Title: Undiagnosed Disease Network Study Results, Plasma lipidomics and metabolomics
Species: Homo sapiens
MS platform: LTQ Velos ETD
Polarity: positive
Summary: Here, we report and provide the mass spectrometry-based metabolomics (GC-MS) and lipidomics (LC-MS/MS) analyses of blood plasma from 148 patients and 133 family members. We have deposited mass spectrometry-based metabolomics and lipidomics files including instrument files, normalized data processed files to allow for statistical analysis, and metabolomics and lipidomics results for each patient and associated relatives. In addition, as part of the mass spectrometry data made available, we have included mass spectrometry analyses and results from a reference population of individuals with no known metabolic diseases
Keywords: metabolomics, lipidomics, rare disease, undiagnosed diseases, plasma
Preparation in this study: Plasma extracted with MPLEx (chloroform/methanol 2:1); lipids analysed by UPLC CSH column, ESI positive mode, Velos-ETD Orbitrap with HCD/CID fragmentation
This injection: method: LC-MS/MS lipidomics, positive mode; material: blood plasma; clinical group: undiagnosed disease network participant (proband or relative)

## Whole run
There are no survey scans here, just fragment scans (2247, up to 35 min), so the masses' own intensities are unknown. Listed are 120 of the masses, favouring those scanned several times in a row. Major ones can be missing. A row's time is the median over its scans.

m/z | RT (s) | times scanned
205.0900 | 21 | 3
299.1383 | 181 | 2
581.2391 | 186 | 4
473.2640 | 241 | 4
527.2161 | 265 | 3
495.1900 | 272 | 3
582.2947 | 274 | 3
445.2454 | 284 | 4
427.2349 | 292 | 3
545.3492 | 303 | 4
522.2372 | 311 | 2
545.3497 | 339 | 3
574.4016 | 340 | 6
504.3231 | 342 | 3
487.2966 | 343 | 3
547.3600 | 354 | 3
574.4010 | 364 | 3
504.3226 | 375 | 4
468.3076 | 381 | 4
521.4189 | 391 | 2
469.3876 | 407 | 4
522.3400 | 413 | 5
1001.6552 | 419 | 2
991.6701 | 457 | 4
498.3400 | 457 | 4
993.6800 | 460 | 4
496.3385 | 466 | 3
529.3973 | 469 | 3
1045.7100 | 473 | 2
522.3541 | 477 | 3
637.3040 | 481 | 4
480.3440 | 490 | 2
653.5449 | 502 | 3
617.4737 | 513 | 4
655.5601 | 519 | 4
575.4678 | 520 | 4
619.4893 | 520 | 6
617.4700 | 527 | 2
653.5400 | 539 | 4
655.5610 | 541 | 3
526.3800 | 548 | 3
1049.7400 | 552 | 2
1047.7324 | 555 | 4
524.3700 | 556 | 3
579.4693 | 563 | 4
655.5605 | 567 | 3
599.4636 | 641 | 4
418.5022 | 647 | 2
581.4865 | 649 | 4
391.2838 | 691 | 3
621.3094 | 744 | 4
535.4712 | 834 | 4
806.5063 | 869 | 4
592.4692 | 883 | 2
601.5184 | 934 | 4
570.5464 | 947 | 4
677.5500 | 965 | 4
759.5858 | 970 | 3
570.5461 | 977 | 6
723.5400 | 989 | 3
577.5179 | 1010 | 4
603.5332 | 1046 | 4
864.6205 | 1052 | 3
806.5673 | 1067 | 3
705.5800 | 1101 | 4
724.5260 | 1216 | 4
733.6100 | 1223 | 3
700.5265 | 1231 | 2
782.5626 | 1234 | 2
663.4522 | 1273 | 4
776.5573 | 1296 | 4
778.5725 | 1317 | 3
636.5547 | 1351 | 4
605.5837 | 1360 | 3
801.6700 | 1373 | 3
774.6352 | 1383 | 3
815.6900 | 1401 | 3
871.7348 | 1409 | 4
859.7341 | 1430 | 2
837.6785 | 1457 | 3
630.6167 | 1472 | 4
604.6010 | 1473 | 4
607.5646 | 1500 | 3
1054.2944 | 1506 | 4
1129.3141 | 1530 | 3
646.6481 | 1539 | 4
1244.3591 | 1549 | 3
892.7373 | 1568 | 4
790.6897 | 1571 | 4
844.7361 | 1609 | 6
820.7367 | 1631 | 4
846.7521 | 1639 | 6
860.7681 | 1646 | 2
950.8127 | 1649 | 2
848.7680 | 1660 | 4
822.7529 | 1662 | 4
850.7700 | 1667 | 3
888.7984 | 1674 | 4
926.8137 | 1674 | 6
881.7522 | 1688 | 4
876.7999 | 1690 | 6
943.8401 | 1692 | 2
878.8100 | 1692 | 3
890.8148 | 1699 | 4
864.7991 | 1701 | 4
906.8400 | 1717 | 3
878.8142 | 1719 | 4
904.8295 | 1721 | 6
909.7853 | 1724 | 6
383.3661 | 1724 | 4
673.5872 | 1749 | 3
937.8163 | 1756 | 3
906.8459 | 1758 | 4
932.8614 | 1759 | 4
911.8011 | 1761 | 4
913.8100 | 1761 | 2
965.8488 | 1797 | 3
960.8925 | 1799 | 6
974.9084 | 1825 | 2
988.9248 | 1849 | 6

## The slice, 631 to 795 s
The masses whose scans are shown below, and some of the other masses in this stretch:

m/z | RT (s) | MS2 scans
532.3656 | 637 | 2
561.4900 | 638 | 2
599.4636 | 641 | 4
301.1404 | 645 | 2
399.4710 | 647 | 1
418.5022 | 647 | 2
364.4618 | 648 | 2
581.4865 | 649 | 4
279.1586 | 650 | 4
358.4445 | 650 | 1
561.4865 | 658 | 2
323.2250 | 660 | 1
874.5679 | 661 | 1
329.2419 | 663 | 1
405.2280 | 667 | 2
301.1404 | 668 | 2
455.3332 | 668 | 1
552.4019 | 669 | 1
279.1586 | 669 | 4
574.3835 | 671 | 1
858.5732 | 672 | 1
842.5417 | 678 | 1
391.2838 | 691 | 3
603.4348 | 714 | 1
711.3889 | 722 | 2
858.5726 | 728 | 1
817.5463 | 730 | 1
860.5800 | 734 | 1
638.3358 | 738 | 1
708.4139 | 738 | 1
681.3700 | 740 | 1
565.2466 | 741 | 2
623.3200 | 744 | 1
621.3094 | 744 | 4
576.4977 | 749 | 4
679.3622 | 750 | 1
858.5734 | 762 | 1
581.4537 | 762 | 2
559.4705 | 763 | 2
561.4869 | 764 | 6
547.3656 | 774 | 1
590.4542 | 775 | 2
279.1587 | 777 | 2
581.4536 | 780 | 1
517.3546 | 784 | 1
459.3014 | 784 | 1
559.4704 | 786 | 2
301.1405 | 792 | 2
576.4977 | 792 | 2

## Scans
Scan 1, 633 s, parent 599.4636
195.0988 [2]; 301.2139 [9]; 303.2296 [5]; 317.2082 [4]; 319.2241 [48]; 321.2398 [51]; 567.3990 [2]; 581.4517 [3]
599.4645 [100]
Likely formula C36H64O5 ([M+Na]+, ion C36H64NaO5+).
Peak assignments: 301.2139 C18H30NaO2+; 303.2296 C18H32NaO2+; 317.2082 C18H30NaO3+; 319.2241 C18H32NaO3+; 321.2398 C18H34NaO3+; 581.4517 C36H62NaO4+ (H2O lost); 599.4645 C36H64NaO5+ precursor

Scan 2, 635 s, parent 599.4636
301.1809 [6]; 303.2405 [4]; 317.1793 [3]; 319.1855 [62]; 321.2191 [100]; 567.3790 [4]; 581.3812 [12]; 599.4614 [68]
Likely formula C36H64O5 ([M+Na]+, ion C36H64NaO5+). A better scan would help confirm this.

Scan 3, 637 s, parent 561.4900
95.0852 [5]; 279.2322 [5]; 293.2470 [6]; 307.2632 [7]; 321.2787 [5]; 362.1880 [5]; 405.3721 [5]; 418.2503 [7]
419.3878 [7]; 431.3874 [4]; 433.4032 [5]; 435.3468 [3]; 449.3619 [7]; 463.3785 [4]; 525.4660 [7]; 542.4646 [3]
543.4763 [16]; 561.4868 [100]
Fragments with one fitting formula: 95.0852 C7H11+.

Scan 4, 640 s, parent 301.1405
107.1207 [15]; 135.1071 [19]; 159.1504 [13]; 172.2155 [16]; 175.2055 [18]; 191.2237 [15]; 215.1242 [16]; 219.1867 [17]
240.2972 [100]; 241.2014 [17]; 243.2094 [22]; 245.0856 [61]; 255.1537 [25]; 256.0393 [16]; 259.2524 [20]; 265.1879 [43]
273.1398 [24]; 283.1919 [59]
Best ion formula, uncertain: C16H22NaO4+. Much of the strong signal is not assigned to this ion.

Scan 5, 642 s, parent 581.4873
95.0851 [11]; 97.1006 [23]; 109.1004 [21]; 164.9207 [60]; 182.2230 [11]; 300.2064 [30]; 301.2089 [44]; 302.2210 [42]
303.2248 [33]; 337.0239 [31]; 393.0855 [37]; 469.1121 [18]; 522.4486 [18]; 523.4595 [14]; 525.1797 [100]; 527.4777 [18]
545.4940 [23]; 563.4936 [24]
Fragments with one fitting formula: 109.1004 C8H13+, 97.1006 C7H13+, 95.0851 C7H11+.

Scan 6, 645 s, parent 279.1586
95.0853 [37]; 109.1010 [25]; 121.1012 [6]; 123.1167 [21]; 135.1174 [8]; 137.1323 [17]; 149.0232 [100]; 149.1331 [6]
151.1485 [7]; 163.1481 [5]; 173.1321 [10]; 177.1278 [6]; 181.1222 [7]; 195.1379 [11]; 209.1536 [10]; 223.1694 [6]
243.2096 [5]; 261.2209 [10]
Likely formula C16H22O4 ([M+H]+, ion C16H23O4+). A better scan would help confirm this.
Peak assignments: 95.0853 C7H11+; 109.1010 C8H13+; 121.1012 C9H13+; 123.1167 C9H15+; 135.1174 C10H15+; 137.1323 C10H17+; 149.0232 C8H5O3+; 149.1331 C11H17+; 151.1485 C11H19+; 163.1481 C12H19+; 173.1321 C13H17+; 177.1278 C12H17O+; 181.1222 C11H17O2+ (C5H6O2 lost); 195.1379 C12H19O2+ (C4H4O2 lost); 209.1536 C13H21O2+ (C3H2O2 lost); 223.1694 C14H23O2+ (C2O2 lost)
Possible structures for C16H22O4 [M+H]+ (probability): Dibutyl phthalate, CCCCOC(=O)c1ccccc1C(=O)OCCCC: 0.17; Octyl hydrogen phthalate, CCCCCCCCOC(=O)c1ccccc1C(=O)O: 0.05; other: 0.78

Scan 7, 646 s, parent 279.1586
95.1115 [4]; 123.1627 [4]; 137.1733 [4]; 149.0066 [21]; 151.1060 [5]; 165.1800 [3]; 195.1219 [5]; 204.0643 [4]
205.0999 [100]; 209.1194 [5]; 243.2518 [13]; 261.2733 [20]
Best ion formula, uncertain: C16H23O4+. A better scan would help confirm this.

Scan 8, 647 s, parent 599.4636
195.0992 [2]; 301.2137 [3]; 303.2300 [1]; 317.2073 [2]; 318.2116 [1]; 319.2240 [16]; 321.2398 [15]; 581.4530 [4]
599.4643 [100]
Likely formula C36H64O5 ([M+Na]+, ion C36H64NaO5+).
Peak assignments: 195.0992 C9H16NaO3+; 301.2137 C18H30NaO2+; 303.2300 C18H32NaO2+; 317.2073 C18H30NaO3+; 319.2240 C18H32NaO3+; 321.2398 C18H34NaO3+; 581.4530 C36H62NaO4+ (H2O lost); 599.4643 C36H64NaO5+ precursor

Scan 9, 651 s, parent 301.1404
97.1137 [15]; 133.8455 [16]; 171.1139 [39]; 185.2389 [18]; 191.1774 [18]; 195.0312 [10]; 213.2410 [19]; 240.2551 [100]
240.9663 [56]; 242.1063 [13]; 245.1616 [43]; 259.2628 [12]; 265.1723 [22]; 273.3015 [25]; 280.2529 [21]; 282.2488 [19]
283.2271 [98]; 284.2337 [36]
Best ion formula, uncertain: C16H22NaO4+. A better scan would help confirm this. Much of the strong signal is not assigned to this ion.

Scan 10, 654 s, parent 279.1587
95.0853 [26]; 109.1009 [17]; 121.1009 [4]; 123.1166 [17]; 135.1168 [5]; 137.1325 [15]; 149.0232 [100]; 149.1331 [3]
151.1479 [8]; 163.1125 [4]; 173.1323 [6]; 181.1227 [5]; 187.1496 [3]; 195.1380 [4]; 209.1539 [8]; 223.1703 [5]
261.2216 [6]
Likely formula C16H22O4 ([M+H]+, ion C16H23O4+).
Peak assignments: 95.0853 C7H11+; 109.1009 C8H13+; 121.1009 C9H13+; 123.1166 C9H15+; 135.1168 C10H15+; 137.1325 C10H17+; 149.0232 C8H5O3+; 151.1479 C11H19+; 173.1323 C13H17+; 181.1227 C11H17O2+ (C5H6O2 lost); 195.1380 C12H19O2+ (C4H4O2 lost); 209.1539 C13H21O2+ (C3H2O2 lost)

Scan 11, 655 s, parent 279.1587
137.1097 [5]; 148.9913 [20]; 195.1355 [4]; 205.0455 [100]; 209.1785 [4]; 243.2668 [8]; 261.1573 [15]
The ion is C16H23O4+. A better scan would help confirm this. Much of the strong signal is not assigned to this ion.

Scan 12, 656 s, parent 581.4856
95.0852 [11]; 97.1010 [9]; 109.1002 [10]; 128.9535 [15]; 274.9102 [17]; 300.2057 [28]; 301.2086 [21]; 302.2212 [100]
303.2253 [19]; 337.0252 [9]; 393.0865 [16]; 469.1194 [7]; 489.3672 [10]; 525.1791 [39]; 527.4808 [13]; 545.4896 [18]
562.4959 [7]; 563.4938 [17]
Fragments with one fitting formula: 97.1010 C7H13+, 95.0852 C7H11+.

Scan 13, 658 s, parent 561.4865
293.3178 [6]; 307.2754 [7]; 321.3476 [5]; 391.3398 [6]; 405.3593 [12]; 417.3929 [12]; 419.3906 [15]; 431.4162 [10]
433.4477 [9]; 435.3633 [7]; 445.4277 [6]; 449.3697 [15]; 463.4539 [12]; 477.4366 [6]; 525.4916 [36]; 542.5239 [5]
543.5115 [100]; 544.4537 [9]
The ion is C36H65O4+. A better scan would help confirm this. Much of the strong signal is not assigned to this ion.

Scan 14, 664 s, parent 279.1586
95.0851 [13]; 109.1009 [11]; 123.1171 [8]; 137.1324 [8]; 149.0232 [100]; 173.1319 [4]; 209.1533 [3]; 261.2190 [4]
Likely formula C16H22O4 ([M+H]+, ion C16H23O4+).
Peak assignments: 95.0851 C7H11+; 109.1009 C8H13+; 123.1171 C9H15+; 137.1324 C10H17+; 149.0232 C8H5O3+; 173.1319 C13H17+

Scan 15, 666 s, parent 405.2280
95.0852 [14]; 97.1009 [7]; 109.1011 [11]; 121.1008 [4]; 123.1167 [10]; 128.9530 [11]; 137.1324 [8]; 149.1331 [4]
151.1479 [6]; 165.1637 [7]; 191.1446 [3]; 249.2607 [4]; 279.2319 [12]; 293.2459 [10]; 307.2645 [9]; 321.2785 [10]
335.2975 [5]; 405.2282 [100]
Fragments with one fitting formula: 165.1637 C12H21+, 151.1479 C11H19+, 137.1324 C10H17+, 123.1167 C9H15+, 121.1008 C9H13+, 109.1011 C8H13+, 97.1009 C7H13+, 95.0852 C7H11+.

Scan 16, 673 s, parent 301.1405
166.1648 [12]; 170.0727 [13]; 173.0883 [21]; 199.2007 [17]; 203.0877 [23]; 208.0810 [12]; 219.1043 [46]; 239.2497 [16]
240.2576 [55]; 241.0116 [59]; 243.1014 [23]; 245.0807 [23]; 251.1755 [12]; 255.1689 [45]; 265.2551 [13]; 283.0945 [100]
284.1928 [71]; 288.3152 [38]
Best ion formula, uncertain: C16H22NaO4+. Much of the strong signal is not assigned to this ion.

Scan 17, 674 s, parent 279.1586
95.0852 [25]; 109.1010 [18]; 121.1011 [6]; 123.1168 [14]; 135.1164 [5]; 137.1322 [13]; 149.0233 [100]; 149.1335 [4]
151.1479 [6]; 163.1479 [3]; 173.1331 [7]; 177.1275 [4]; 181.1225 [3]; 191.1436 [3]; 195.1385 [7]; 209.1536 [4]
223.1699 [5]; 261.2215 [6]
Likely formula C16H22O4 ([M+H]+, ion C16H23O4+).
Peak assignments: 95.0852 C7H11+; 109.1010 C8H13+; 121.1011 C9H13+; 123.1168 C9H15+; 135.1164 C10H15+; 137.1322 C10H17+; 149.0233 C8H5O3+; 151.1479 C11H19+; 173.1331 C13H17+; 177.1275 C12H17O+; 195.1385 C12H19O2+ (C4H4O2 lost); 209.1536 C13H21O2+ (C3H2O2 lost); 223.1699 C14H23O2+ (C2O2 lost)

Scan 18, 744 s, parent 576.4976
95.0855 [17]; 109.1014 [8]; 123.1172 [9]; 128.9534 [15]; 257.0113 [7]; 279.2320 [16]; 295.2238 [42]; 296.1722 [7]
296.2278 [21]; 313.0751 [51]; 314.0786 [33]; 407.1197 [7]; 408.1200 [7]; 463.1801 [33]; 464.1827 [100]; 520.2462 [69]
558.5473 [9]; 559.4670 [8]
Best ion formula, uncertain: C36H66NO4+. A better scan would help confirm this.

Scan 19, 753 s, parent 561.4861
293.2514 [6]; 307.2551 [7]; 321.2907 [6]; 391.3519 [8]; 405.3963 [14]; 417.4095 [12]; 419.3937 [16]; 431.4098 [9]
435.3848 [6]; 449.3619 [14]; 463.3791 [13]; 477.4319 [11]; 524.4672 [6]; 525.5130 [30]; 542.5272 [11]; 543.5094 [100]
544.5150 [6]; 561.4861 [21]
The ion is C36H65O4+. A better scan would help confirm this. Much of the strong signal is not assigned to this ion.

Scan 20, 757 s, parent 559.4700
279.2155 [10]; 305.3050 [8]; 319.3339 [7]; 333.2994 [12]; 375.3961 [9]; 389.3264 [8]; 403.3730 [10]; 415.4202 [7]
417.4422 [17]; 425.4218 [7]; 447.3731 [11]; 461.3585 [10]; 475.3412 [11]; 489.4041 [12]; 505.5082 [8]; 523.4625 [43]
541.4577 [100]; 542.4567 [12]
Best ion formula, uncertain: C36H63O4+. A better scan would help confirm this.

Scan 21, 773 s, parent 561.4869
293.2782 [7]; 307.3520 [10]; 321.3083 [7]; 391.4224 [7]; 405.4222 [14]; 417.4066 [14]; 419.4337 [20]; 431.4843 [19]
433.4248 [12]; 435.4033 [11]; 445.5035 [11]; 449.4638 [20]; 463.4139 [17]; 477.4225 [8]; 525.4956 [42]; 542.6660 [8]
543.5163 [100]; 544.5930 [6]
The ion is C36H65O4+. A better scan would help confirm this. Much of the strong signal is not assigned to this ion.

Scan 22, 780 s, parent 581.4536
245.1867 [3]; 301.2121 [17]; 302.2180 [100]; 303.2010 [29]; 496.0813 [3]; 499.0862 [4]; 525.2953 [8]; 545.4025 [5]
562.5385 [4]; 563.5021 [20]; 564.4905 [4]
Best ion formula, uncertain: C36H62NaO4+. Another ion of the same compound would help confirm this.

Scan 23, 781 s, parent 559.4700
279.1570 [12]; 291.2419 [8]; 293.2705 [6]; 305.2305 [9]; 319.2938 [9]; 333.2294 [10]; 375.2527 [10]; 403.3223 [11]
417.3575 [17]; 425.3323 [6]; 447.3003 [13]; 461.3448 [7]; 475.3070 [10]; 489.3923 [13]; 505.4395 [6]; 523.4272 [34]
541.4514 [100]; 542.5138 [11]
Best ion formula, uncertain: C36H63O4+. A better scan would help confirm this.

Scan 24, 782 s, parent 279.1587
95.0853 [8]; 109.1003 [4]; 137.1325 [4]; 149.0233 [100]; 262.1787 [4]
Tentatively Dibutyl phthalate, CCCCOC(=O)c1ccccc1C(=O)OCCCC or a related isomer (C16H22O4, [M+H]+).
Peak assignments: 95.0853 C7H11+; 109.1003 C8H13+; 149.0233 C8H5O3+

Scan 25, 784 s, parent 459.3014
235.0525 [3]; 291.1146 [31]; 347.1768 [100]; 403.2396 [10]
Best ion formula, uncertain: C28H44O3P+. Class: Benzene and substituted derivatives.
Peak assignments: 291.1146 C16H20O3P+; 347.1768 C20H28O3P+; 403.2396 C24H36O3P+ (C4H8 lost)
Possible structures for C28H43O3P [M+H]+ (probability): bis(2,4-ditert-butylphenyl) hydrogen phosphite, CC(C)(C)c1ccc(OP(O)Oc2ccc(C(C)(C)C)cc2C(C)(C)C)c(C(C)(C)C)c1: 0.45; other: 0.55

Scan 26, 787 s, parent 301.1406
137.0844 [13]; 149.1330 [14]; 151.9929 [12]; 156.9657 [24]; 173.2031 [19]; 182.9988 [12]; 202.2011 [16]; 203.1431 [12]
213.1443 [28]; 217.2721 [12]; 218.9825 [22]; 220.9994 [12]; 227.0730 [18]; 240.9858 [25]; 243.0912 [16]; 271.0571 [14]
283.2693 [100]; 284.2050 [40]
The ion is C16H22NaO4+. Another ion of the same compound would help confirm this. Much of the strong signal is not assigned to this ion.

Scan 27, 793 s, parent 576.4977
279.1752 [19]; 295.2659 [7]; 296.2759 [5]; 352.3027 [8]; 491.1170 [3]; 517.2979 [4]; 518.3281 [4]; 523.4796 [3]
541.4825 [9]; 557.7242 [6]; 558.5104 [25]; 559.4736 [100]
Best ion formula, uncertain: C36H66NO4+.
Peak assignments: 559.4736 C36H63O4+ (NH3 lost)

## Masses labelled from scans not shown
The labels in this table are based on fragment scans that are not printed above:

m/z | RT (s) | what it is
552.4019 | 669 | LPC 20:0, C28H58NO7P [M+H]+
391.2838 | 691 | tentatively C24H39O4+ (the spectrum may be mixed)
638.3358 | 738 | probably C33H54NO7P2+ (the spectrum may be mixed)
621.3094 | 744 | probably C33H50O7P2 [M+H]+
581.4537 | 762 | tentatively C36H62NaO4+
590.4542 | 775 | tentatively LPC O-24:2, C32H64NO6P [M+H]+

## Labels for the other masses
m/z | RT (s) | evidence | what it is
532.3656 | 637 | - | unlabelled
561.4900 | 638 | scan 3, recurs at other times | unlabelled (perhaps background, or a peak's tail)
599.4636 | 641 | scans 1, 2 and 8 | probably C36H64O5 [M+Na]+
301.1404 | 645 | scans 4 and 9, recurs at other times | tentatively C16H22NaO4+ (the spectrum may be mixed) (perhaps background, or a peak's tail)
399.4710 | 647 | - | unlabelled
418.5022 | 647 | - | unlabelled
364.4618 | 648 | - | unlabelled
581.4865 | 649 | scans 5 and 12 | unlabelled
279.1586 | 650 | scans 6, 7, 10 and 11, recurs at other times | probably C16H22O4 [M+H]+ (perhaps background, or a peak's tail)
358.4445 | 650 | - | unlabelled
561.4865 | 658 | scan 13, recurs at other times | probably C36H65O4+ (the spectrum may be mixed) (perhaps background, or a peak's tail)
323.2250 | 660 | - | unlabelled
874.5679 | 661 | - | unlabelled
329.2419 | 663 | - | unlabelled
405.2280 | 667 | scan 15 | unlabelled
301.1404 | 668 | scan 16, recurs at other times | tentatively C16H22NaO4+ (the spectrum may be mixed) (perhaps background, or a peak's tail)
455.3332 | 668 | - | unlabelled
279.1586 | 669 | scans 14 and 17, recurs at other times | probably C16H22O4 [M+H]+ (perhaps background, or a peak's tail)
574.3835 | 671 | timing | probably [M+Na]+ of the molecule that gives 552.4019 (LPC 20:0)
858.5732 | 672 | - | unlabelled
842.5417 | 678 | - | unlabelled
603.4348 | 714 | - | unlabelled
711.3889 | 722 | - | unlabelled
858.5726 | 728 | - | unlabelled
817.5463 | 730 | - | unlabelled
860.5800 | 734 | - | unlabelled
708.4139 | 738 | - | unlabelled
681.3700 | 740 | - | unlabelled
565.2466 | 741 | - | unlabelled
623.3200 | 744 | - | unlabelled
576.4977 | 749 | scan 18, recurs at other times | tentatively C36H66NO4+ (perhaps background, or a peak's tail)
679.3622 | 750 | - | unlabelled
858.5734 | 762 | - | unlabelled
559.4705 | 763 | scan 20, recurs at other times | tentatively C36H63O4+ (perhaps background, or a peak's tail)
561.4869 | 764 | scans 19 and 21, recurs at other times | probably C36H65O4+ (the spectrum may be mixed) (perhaps background, or a peak's tail)
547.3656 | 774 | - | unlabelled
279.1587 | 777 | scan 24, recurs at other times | tentatively Dibutyl phthalate or an isomer, C16H22O4 [M+H]+, usually a lab contaminant (perhaps background, or a peak's tail)
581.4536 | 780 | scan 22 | tentatively C36H62NaO4+
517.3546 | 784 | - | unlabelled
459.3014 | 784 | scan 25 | tentatively C28H44O3P+
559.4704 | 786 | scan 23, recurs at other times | tentatively C36H63O4+ (perhaps background, or a peak's tail)
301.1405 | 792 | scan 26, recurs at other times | probably C16H22NaO4+ (the spectrum may be mixed) (perhaps background, or a peak's tail)
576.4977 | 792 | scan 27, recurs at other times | tentatively C36H66NO4+ (perhaps background, or a peak's tail)

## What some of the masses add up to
- At 669 s, 2 masses probably come from one molecule, LPC 20:0 (C28H58NO7P): 552.4019 [M+H]+ and 574.3835 [M+Na]+.